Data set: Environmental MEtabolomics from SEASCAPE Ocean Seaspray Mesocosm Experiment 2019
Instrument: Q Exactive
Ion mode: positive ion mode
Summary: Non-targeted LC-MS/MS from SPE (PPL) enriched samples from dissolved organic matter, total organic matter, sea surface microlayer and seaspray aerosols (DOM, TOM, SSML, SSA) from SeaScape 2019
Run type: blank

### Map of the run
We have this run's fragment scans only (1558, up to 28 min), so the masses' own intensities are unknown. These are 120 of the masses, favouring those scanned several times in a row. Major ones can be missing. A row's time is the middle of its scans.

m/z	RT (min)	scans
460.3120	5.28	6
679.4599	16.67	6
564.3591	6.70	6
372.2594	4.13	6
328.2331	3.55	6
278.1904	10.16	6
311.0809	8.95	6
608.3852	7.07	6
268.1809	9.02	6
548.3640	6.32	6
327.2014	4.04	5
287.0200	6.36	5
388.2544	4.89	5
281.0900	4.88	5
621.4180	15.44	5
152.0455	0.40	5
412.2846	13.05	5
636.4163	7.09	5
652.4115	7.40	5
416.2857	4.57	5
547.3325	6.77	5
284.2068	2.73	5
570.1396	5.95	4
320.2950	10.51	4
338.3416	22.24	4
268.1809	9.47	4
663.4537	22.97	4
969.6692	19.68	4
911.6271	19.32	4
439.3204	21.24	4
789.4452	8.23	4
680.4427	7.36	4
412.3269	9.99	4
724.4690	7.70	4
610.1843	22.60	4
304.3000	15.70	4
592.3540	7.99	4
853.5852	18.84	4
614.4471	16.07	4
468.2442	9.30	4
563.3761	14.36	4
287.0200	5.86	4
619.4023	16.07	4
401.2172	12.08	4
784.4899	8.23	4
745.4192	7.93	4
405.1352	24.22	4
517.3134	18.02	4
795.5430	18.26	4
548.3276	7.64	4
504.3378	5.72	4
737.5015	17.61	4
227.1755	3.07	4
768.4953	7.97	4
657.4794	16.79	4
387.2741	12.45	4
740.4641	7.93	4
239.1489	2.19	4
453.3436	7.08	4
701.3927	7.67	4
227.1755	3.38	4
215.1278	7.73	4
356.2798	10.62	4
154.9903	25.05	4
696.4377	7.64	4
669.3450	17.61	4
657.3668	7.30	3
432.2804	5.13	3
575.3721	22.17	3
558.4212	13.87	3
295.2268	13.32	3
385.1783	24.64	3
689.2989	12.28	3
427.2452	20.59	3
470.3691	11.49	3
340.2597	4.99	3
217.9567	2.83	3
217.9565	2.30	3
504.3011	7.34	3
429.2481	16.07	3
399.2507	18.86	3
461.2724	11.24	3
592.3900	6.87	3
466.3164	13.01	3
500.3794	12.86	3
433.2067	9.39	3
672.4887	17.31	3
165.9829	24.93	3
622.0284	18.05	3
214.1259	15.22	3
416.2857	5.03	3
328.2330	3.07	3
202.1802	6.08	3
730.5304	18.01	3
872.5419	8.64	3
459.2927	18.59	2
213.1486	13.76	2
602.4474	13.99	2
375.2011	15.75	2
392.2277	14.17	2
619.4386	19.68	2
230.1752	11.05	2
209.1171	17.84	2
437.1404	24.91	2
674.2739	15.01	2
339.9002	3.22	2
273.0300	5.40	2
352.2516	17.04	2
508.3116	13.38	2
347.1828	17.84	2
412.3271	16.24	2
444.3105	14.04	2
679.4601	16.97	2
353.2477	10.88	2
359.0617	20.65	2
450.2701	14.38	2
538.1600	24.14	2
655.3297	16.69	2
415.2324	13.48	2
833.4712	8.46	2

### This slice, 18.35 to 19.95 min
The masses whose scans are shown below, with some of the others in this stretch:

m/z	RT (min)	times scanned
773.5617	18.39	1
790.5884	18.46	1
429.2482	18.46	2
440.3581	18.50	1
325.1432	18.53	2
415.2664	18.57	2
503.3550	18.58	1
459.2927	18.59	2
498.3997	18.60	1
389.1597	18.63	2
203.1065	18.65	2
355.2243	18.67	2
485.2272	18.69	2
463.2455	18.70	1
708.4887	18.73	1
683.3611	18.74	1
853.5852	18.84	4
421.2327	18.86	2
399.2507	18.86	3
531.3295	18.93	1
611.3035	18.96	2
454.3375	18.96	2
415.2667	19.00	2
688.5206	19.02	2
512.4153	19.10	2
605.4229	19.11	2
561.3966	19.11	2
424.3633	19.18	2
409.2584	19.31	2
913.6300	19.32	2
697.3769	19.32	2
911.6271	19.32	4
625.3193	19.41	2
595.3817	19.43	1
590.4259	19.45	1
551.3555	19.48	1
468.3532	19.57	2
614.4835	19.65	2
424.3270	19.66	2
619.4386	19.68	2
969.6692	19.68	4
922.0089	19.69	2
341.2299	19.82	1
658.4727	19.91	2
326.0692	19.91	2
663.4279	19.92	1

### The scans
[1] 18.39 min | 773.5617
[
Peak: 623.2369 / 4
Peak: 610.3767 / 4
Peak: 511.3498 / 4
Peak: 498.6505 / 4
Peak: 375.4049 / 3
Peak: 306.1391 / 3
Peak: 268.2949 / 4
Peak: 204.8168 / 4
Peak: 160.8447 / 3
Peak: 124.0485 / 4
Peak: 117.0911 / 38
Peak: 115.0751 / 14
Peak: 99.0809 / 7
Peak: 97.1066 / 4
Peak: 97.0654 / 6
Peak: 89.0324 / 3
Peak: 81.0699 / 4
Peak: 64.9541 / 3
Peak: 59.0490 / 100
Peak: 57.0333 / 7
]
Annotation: Likely CC(O)COC(C)COC(C)COC(C)COC(C)COC(C)COC(C)COC(C)COC(C)COC(C)COC(C)COC(C)COC(C)CO (C39H80O14, [M+H]+). (p = 0.74).
Chance of each structure for C39H80O14 [M+H]+:
  CC(O)COC(C)COC(C)COC(C)COC(C)COC(C)COC(C)COC(C)COC(C)COC(C)COC(C)COC(C)COC(C)CO 0.74
  none of these 0.26
Fragment ions:
  57.0333 = C3H5O+
  59.0490 = C3H7O+
  81.0699 = C6H9+
  97.0654 = C6H9O+
  99.0809 = C6H11O+
  115.0751 = C6H11O2+
  117.0911 = C6H13O2+

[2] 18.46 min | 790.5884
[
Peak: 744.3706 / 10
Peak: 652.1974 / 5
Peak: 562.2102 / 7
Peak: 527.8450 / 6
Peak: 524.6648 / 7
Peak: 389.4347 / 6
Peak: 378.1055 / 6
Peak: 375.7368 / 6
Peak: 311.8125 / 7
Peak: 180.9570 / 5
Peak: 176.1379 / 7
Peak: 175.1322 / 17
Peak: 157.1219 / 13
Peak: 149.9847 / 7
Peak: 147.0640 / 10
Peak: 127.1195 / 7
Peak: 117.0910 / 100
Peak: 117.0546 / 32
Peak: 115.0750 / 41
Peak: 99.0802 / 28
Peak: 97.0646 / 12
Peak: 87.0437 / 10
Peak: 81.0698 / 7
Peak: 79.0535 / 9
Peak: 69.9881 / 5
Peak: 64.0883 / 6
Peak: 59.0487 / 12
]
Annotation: Appears at about the same time as scan 1, and the two masses fit one molecule, C39H80O14, as [M+H]+ there and [M+NH4]+ here. Likely CC(O)COC(C)COC(C)COC(C)COC(C)COC(C)COC(C)COC(C)COC(C)COC(C)COC(C)COC(C)COC(C)CO (C39H80O14, [M+NH4]+). (p = 0.70).
Chance of each structure for C39H80O14 [M+NH4]+:
  CC(O)COC(C)COC(C)COC(C)COC(C)COC(C)COC(C)COC(C)COC(C)COC(C)COC(C)COC(C)COC(C)CO 0.70
  none of these 0.30
Fragment ions:
  59.0487 = C3H7O+
  79.0535 = C6H7+
  81.0698 = C6H9+
  87.0437 = C4H7O2+
  97.0646 = C6H9O+
  99.0802 = C6H11O+
  115.0750 = C6H11O2+
  117.0546 = C5H9O3+
  117.0910 = C6H13O2+
  157.1219 = C9H17O2+
  175.1322 = C9H19O3+

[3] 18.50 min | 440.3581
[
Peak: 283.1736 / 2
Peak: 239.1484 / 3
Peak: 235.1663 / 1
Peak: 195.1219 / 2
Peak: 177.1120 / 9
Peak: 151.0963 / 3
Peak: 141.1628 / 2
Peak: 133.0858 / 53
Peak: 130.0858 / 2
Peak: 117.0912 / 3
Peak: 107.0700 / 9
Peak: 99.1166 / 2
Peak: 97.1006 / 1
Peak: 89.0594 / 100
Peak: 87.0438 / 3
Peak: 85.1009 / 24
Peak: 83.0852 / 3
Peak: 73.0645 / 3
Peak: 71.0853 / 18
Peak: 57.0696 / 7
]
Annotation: [M+NH4]+ of C22H46O7; a weak lead is CCCCCCCCCCOCCOCCOCCOCCOCCOCCO or something close to it. (p = 0.53). Likely class: Organooxygen compounds.
Chance of each structure for C22H46O7 [M+NH4]+:
  CCCCCCCCCCOCCOCCOCCOCCOCCOCCO 0.37
  CC(C)CCCCCCCOCCOCCOCCOCCOCCOCCO 0.06
  none of these 0.57
Fragment ions:
  57.0696 = C4H9+
  71.0853 = C5H11+
  85.1009 = C6H13+
  89.0594 = C4H9O2+
  107.0700 = C4H11O3+
  133.0858 = C6H13O3+
  177.1120 = C8H17O4+

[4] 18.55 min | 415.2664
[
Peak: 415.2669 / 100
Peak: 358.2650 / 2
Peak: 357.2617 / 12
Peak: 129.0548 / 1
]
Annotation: Likely 2-[2-[2-[2-(2-decoxyethoxy)ethoxy]ethoxy]ethoxy]acetic acid, CCCCCCCCCCOCCOCCOCCOCCOCC(=O)O or a close isomer (C20H40O7, [M+Na]+). (p = 0.79). Likely class: Carboxylic acids and derivatives.
Fragment ions:
  129.0548 = C6H9O3+
  357.2617 = C18H38NaO5+ (C2H2O2 lost)
  415.2669 = C20H40NaO7+ (precursor)

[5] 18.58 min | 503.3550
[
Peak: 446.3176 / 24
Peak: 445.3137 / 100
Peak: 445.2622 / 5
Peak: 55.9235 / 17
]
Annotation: [M+Na]+ of C25H52O8; a weak lead is CCCCCCCCCCCOCCOCCOCCOCCOCCOCCOCCO or something close to it. Another ion of the same compound would help confirm this. (p = 0.51).
Fragment ions:
  445.3137 = C22H46NaO7+ (C3H6O lost)

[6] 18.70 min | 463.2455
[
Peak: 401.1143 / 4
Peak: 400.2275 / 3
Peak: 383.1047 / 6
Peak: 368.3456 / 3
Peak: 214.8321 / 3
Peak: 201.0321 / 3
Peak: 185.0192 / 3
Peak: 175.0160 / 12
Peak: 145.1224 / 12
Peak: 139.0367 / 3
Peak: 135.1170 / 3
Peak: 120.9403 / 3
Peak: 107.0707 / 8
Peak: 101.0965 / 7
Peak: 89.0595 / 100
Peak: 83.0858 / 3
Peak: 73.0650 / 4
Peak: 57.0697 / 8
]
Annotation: Likely formula C22H39O8P ([M+H]+, ion C22H40O8P+). (p = 0.90).
Chance of each structure for C22H39O8P [M+H]+:
  CCCCOCCOCCOP(=O)(OCCOCCOCCCC)Oc1ccccc1 (in silico) 0.21
  none of these 0.79
Fragment ions:
  57.0697 = C4H9+
  89.0595 = C4H9O2+
  101.0965 = C6H13O+
  107.0707 = C4H11O3+
  145.1224 = C8H17O2+
  175.0160 = C6H8O4P+

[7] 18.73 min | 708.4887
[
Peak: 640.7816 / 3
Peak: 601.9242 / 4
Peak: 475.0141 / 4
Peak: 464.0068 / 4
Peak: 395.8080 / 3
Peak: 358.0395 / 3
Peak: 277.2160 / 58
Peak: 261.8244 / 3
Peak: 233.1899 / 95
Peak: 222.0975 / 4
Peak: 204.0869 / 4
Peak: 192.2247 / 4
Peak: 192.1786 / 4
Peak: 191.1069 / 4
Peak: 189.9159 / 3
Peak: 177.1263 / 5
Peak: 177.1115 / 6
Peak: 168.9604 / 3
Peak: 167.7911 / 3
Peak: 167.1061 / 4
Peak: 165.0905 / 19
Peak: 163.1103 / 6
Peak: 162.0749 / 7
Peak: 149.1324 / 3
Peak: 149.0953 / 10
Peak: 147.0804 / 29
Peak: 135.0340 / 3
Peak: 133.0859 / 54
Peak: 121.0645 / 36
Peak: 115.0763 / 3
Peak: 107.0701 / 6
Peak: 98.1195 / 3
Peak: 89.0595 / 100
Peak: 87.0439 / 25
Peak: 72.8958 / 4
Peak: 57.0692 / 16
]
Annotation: Likely Octoxynol-11, CC(C)(C)CC(C)(C)c1ccc(OCCOCCOCCOCCOCCOCCOCCOCCOCCOCCOCCO)cc1 (C36H66O12, [M+NH4]+). (p = 0.73).
Chance of each structure for C36H66O12 [M+NH4]+:
  Octoxynol-11, CC(C)(C)CC(C)(C)c1ccc(OCCOCCOCCOCCOCCOCCOCCOCCOCCOCCOCCO)cc1 0.73
  CCCCCCCCc1ccc(OCCOCCOCCOCCOCCOCCOCCOCCOCCOCCOCCO)cc1 0.03
  none of these 0.24
Fragment ions:
  57.0692 = C4H9+ (*C(C)(C)C)
  87.0439 = C4H7O2+
  89.0595 = C4H9O2+ (*CCOCCO)
  107.0701 = C4H11O3+ (*OCCOCCO)
  121.0645 = C8H9O+
  133.0859 = C6H13O3+ (*CCOCCOCCO)
  147.0804 = C10H11O+
  149.0953 = C10H13O+
  165.0905 = C10H13O2+
  177.1115 = C8H17O4+ (*CCOCCOCCOCCO)
  191.1069 = C12H15O2+
  204.0869 = C8H14NO5+
  233.1899 = C16H25O+ (*CCOc1ccc(C(C)(C)CC(C)(C)C)cc1)
  277.2160 = C18H29O2+ (*CCOCCOc1ccc(C(C)(C)CC(C)(C)C)cc1)

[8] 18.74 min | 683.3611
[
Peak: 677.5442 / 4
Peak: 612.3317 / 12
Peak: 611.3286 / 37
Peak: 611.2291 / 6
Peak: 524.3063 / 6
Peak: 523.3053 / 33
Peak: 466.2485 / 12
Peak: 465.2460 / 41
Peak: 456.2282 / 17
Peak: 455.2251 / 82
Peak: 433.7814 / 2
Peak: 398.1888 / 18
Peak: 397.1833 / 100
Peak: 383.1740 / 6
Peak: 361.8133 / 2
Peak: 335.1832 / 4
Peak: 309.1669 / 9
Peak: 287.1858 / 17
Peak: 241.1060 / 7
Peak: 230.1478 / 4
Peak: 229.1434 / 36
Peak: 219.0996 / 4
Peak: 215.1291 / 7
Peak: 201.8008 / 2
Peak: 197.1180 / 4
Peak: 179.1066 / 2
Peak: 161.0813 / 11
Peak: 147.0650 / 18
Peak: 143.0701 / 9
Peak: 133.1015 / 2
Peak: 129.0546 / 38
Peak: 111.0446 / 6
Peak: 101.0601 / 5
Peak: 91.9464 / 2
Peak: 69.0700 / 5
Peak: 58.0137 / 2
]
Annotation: Low-mass fragments fit 147.0650 C6H11O4+, 143.0701 C7H11O3+, 129.0546 C6H9O3+, 69.0700 C5H9+.

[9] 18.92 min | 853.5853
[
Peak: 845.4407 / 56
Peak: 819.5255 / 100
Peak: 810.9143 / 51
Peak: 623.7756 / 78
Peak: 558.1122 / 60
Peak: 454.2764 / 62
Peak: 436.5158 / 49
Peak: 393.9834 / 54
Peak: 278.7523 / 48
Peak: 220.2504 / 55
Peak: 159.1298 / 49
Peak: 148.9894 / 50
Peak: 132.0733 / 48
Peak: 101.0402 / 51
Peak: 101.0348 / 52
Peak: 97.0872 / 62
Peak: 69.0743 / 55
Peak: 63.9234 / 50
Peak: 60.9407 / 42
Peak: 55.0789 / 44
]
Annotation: Ion formula probably C42H86NaO15+. Another ion of the same compound would help confirm this.

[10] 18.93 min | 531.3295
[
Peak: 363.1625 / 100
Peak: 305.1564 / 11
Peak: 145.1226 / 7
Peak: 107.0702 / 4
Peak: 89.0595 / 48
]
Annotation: Likely formula C24H51O10P ([M+H]+, ion C24H52O10P+). Some main peaks are unassigned, so the spectrum may be mixed.

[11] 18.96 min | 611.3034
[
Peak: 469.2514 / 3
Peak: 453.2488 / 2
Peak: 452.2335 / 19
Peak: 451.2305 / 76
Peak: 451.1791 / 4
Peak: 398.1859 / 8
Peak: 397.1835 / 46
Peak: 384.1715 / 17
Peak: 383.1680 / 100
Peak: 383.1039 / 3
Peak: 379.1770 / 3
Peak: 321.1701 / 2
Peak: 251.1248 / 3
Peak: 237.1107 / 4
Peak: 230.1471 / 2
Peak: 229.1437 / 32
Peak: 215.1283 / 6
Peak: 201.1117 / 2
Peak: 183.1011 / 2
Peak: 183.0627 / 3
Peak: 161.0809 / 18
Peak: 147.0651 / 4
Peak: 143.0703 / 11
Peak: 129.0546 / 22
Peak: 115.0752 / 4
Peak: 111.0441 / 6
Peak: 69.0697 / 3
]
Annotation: Likely formula C29H48O12 ([M+Na]+, ion C29H48NaO12+). (p = 0.88).
Fragment ions:
  111.0441 = C6H7O2+
  115.0752 = C6H11O2+
  129.0546 = C6H9O3+
  143.0703 = C7H11O3+
  161.0809 = C7H13O4+
  215.1283 = C11H19O4+
  229.1437 = C12H21O4+
  383.1680 = C17H28NaO8+
  397.1835 = C18H30NaO8+
  451.1791 = C17H32NaO12+
  451.2305 = C22H36NaO8+

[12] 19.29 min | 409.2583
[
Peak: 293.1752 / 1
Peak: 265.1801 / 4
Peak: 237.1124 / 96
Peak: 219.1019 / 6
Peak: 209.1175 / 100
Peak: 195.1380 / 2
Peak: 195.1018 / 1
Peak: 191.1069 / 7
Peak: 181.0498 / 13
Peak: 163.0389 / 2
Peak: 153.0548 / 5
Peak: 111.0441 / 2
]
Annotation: Likely formula C23H36O6 ([M+H]+, ion C23H37O6+). (p = 0.85).
Fragment ions:
  153.0548 = C8H9O3+
  181.0498 = C9H9O4+
  191.1069 = C12H15O2+
  209.1175 = C12H17O3+
  219.1019 = C13H15O3+
  237.1124 = C13H17O4+

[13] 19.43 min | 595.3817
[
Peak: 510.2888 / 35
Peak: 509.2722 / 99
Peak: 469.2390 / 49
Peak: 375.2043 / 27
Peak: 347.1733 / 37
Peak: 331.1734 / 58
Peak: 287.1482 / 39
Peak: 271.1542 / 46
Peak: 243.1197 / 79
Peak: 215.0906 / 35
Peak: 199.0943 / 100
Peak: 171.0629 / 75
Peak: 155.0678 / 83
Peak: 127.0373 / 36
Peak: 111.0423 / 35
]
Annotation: Likely formula C31H56O9 ([M+Na]+, ion C31H56NaO9+). (p = 0.96). Likely class: Benzene and substituted derivatives.
Chance of each structure for C31H56O9 [M+Na]+:
  CCCCCCC(C)(C)c1ccc(OCCOCCOCCOCCOCCOCCOCCOCCO)cc1 0.34
  CCC(C)(C)CC(C)(C)c1ccc(OCCOCCOCCOCCOCCOCCOCCOCCO)cc1 (in silico) 0.03
  none of these 0.63
Fragment ions:
  111.0423 = C4H8NaO2+
  127.0373 = C4H8NaO3+
  155.0678 = C6H12NaO3+
  171.0629 = C6H12NaO4+
  199.0943 = C8H16NaO4+
  215.0906 = C10H15O5+
  243.1197 = C10H20NaO5+
  271.1542 = C14H23O5+
  287.1482 = C14H23O6+
  331.1734 = C14H28NaO7+
  509.2722 = C25H42NaO9+ (C6H14 lost)

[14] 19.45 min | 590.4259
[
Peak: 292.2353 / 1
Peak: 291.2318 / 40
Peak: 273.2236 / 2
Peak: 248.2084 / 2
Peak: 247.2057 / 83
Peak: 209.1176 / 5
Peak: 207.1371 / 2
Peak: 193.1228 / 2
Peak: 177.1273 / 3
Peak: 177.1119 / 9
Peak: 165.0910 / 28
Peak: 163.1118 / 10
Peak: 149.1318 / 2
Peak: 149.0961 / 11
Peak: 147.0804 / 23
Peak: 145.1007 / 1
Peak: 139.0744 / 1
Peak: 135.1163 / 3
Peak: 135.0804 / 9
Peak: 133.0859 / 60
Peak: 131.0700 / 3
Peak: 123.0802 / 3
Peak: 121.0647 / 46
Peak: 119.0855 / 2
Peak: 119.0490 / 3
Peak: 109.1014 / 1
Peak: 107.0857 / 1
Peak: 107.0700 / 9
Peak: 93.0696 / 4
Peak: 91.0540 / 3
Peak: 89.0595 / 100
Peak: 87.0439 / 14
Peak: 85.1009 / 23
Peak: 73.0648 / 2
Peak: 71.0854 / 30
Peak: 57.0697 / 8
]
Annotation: Elutes with scan 13, and together they fit one molecule, C31H56O9, as [M+Na]+ there and [M+NH4]+ here. [M+NH4]+ of C31H56O9; a weak lead is CCCCCCCCCc1ccc(OCCOCCOCCOCCOCCOCCOCCOCCO)cc1 or something close to it. (p = 0.52).
Chance of each structure for C31H56O9 [M+NH4]+:
  CCCCCCCCCc1ccc(OCCOCCOCCOCCOCCOCCOCCOCCO)cc1 0.30
  CCCCCCC(C)(C)c1ccc(OCCOCCOCCOCCOCCOCCOCCOCCO)cc1 0.20
  none of these 0.50
Fragment ions:
  57.0697 = C4H9+
  71.0854 = C5H11+
  85.1009 = C6H13+
  87.0439 = C4H7O2+
  107.0700 = C4H11O3+
  121.0647 = C8H9O+
  135.0804 = C9H11O+
  147.0804 = C10H11O+
  149.0961 = C10H13O+
  163.1118 = C11H15O+
  165.0910 = C10H13O2+
  209.1176 = C12H17O3+
  247.2057 = C17H27O+
  291.2318 = C19H31O2+

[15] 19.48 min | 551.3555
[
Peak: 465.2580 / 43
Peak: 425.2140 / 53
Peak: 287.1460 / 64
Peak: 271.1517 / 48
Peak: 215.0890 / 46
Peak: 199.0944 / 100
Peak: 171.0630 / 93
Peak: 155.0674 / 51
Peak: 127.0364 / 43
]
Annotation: Likely formula C29H52O8 ([M+Na]+, ion C29H52NaO8+). (p = 0.94).
Chance of each structure for C29H52O8 [M+Na]+:
  CCCCCCC(C)(C)c1ccc(OCCOCCOCCOCCOCCOCCOCCO)cc1 0.48
  CCC(C)(C)CC(C)(C)c1ccc(OCCOCCOCCOCCOCCOCCOCCO)cc1 (in silico) 0.03
  none of these 0.49
Fragment ions:
  127.0364 = C4H8NaO3+
  155.0674 = C6H12NaO3+
  171.0630 = C6H12NaO4+
  199.0944 = C8H16NaO4+
  215.0890 = C8H16NaO5+
  271.1517 = C12H24NaO5+
  287.1460 = C12H24NaO6+
  425.2140 = C20H34NaO8+

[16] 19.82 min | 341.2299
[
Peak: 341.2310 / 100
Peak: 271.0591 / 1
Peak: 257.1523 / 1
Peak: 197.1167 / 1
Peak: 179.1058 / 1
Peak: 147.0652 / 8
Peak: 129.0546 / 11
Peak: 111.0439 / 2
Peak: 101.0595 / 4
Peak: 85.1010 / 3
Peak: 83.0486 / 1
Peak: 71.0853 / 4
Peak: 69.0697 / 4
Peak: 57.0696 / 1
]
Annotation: Tentative formulas, best first: C17H34NaO5+ 0.23. Low-mass fragments fit 147.0652 C6H11O4+, 129.0546 C6H9O3+, 111.0439 C6H7O2+, 101.0595 C5H9O2+, 85.1010 C6H13+, 71.0853 C5H11+, 69.0697 C5H9+, 57.0696 C4H9+.

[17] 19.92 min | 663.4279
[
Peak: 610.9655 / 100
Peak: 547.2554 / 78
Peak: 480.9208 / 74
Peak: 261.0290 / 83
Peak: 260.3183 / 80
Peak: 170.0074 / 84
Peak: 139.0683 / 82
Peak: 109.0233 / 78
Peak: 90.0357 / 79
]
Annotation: The ion is C32H64NaO12+. Another ion of the same compound would help confirm this.

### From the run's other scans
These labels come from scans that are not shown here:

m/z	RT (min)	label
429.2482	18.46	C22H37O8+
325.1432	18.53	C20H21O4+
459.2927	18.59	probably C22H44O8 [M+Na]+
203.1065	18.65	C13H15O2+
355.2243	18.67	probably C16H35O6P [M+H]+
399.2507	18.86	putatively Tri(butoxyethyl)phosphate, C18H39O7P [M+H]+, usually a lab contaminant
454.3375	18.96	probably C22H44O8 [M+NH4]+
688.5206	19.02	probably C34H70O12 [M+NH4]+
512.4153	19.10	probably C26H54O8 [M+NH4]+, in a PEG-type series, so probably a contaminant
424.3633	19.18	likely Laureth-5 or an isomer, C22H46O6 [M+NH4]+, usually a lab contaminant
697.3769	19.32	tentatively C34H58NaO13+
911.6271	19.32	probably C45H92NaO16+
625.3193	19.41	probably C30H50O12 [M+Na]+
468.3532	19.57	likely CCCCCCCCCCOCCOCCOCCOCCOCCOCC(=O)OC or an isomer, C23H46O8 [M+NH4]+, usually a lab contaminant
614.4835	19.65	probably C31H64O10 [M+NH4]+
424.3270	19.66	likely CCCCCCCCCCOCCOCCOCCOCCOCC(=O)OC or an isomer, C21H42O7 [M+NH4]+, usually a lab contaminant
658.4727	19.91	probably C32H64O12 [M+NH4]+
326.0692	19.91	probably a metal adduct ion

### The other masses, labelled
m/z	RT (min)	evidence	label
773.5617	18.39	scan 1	likely CC(O)COC(C)COC(C)COC(C)COC(C)COC(C)COC(C)COC(C)COC(C)COC(C)COC(C)COC(C)COC(C)CO, C39H80O14 [M+H]+, usually a lab contaminant
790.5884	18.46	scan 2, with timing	probably [M+NH4]+ of the molecule that gives 773.5617 (C39H80O14), usually a lab contaminant
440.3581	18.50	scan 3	tentatively CCCCCCCCCCOCCOCCOCCOCCOCCOCCO or an isomer, C22H46O7 [M+NH4]+, usually a lab contaminant
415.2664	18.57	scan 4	likely 2-[2-[2-[2-(2-decoxyethoxy)ethoxy]ethoxy]ethoxy]acetic acid or an isomer, C20H40O7 [M+Na]+, usually a lab contaminant
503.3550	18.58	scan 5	tentatively CCCCCCCCCCCOCCOCCOCCOCCOCCOCCOCCO or an isomer, C25H52O8 [M+Na]+, usually a lab contaminant
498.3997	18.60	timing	probably [M+NH4]+ of the molecule that gives 503.3550 (tentatively CCCCCCCCCCCOCCOCCOCCOCCOCCOCCOCCO or an isomer), usually a lab contaminant
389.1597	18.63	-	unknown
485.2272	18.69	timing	probably [M+Na]+ of the molecule that gives 463.2455 (C22H39O8P)
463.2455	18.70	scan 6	probably C22H39O8P [M+H]+
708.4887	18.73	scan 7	likely Octoxynol-11, C36H66O12 [M+NH4]+, usually a lab contaminant
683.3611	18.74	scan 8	unknown
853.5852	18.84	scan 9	tentatively C42H86NaO15+
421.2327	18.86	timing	probably [M+Na]+ of the molecule that gives 399.2507 (putatively Tri(butoxyethyl)phosphate), usually a lab contaminant
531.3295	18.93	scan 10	probably C24H51O10P [M+H]+ (the spectrum may be mixed)
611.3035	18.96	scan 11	probably C29H48O12 [M+Na]+
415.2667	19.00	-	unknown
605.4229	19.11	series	probably a PEG-type polymer or detergent, in a series with steps of C2H4O
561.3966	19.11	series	probably a PEG-type polymer or detergent, in a series with steps of C2H4O
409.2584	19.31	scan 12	probably C23H36O6 [M+H]+
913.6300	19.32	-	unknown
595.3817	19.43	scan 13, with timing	probably [M+Na]+ of the molecule that gives 590.4259 (tentatively CCCCCCCCCc1ccc(OCCOCCOCCOCCOCCOCCOCCOCCO)cc1 or an isomer), usually a lab contaminant
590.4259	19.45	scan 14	tentatively CCCCCCCCCc1ccc(OCCOCCOCCOCCOCCOCCOCCOCCO)cc1 or an isomer, C31H56O9 [M+NH4]+, usually a lab contaminant
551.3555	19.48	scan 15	probably C29H52O8 [M+Na]+
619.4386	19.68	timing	probably [M+Na]+ of the molecule that gives 614.4835 (C31H64O10)
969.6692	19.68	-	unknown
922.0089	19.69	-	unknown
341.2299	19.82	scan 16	unknown
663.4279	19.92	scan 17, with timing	probably [M+Na]+ of the molecule that gives 658.4727 (C32H64O12)

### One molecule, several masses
- At 18.39 min, 2 masses probably come from one molecule, likely CC(O)COC(C)COC(C)COC(C)COC(C)COC(C)COC(C)COC(C)COC(C)COC(C)COC(C)COC(C)COC(C)CO (C39H80O14), usually a lab contaminant: 773.5617 [M+H]+ and 790.5884 [M+NH4]+.
- At 18.58 min, 2 masses probably come from one molecule, tentatively CCCCCCCCCCCOCCOCCOCCOCCOCCOCCOCCO or an isomer (C25H52O8), usually a lab contaminant: 503.3550 [M+Na]+ and 498.3997 [M+NH4]+.
- At 18.70 min, 2 masses probably come from one molecule, C22H39O8P: 463.2455 [M+H]+ and 485.2272 [M+Na]+.
- At 18.86 min, 2 masses probably come from one molecule, putatively Tri(butoxyethyl)phosphate (C18H39O7P), usually a lab contaminant: 399.2507 [M+H]+ and 421.2327 [M+Na]+.
- At 19.45 min, 2 masses probably come from one molecule, tentatively CCCCCCCCCc1ccc(OCCOCCOCCOCCOCCOCCOCCOCCO)cc1 or an isomer (C31H56O9), usually a lab contaminant: 590.4259 [M+NH4]+ and 595.3817 [M+Na]+.
- At 19.65 min, 2 masses probably come from one molecule, C31H64O10: 614.4835 [M+NH4]+ and 619.4386 [M+Na]+.
- At 19.91 min, 2 masses probably come from one molecule, C32H64O12: 658.4727 [M+NH4]+ and 663.4279 [M+Na]+.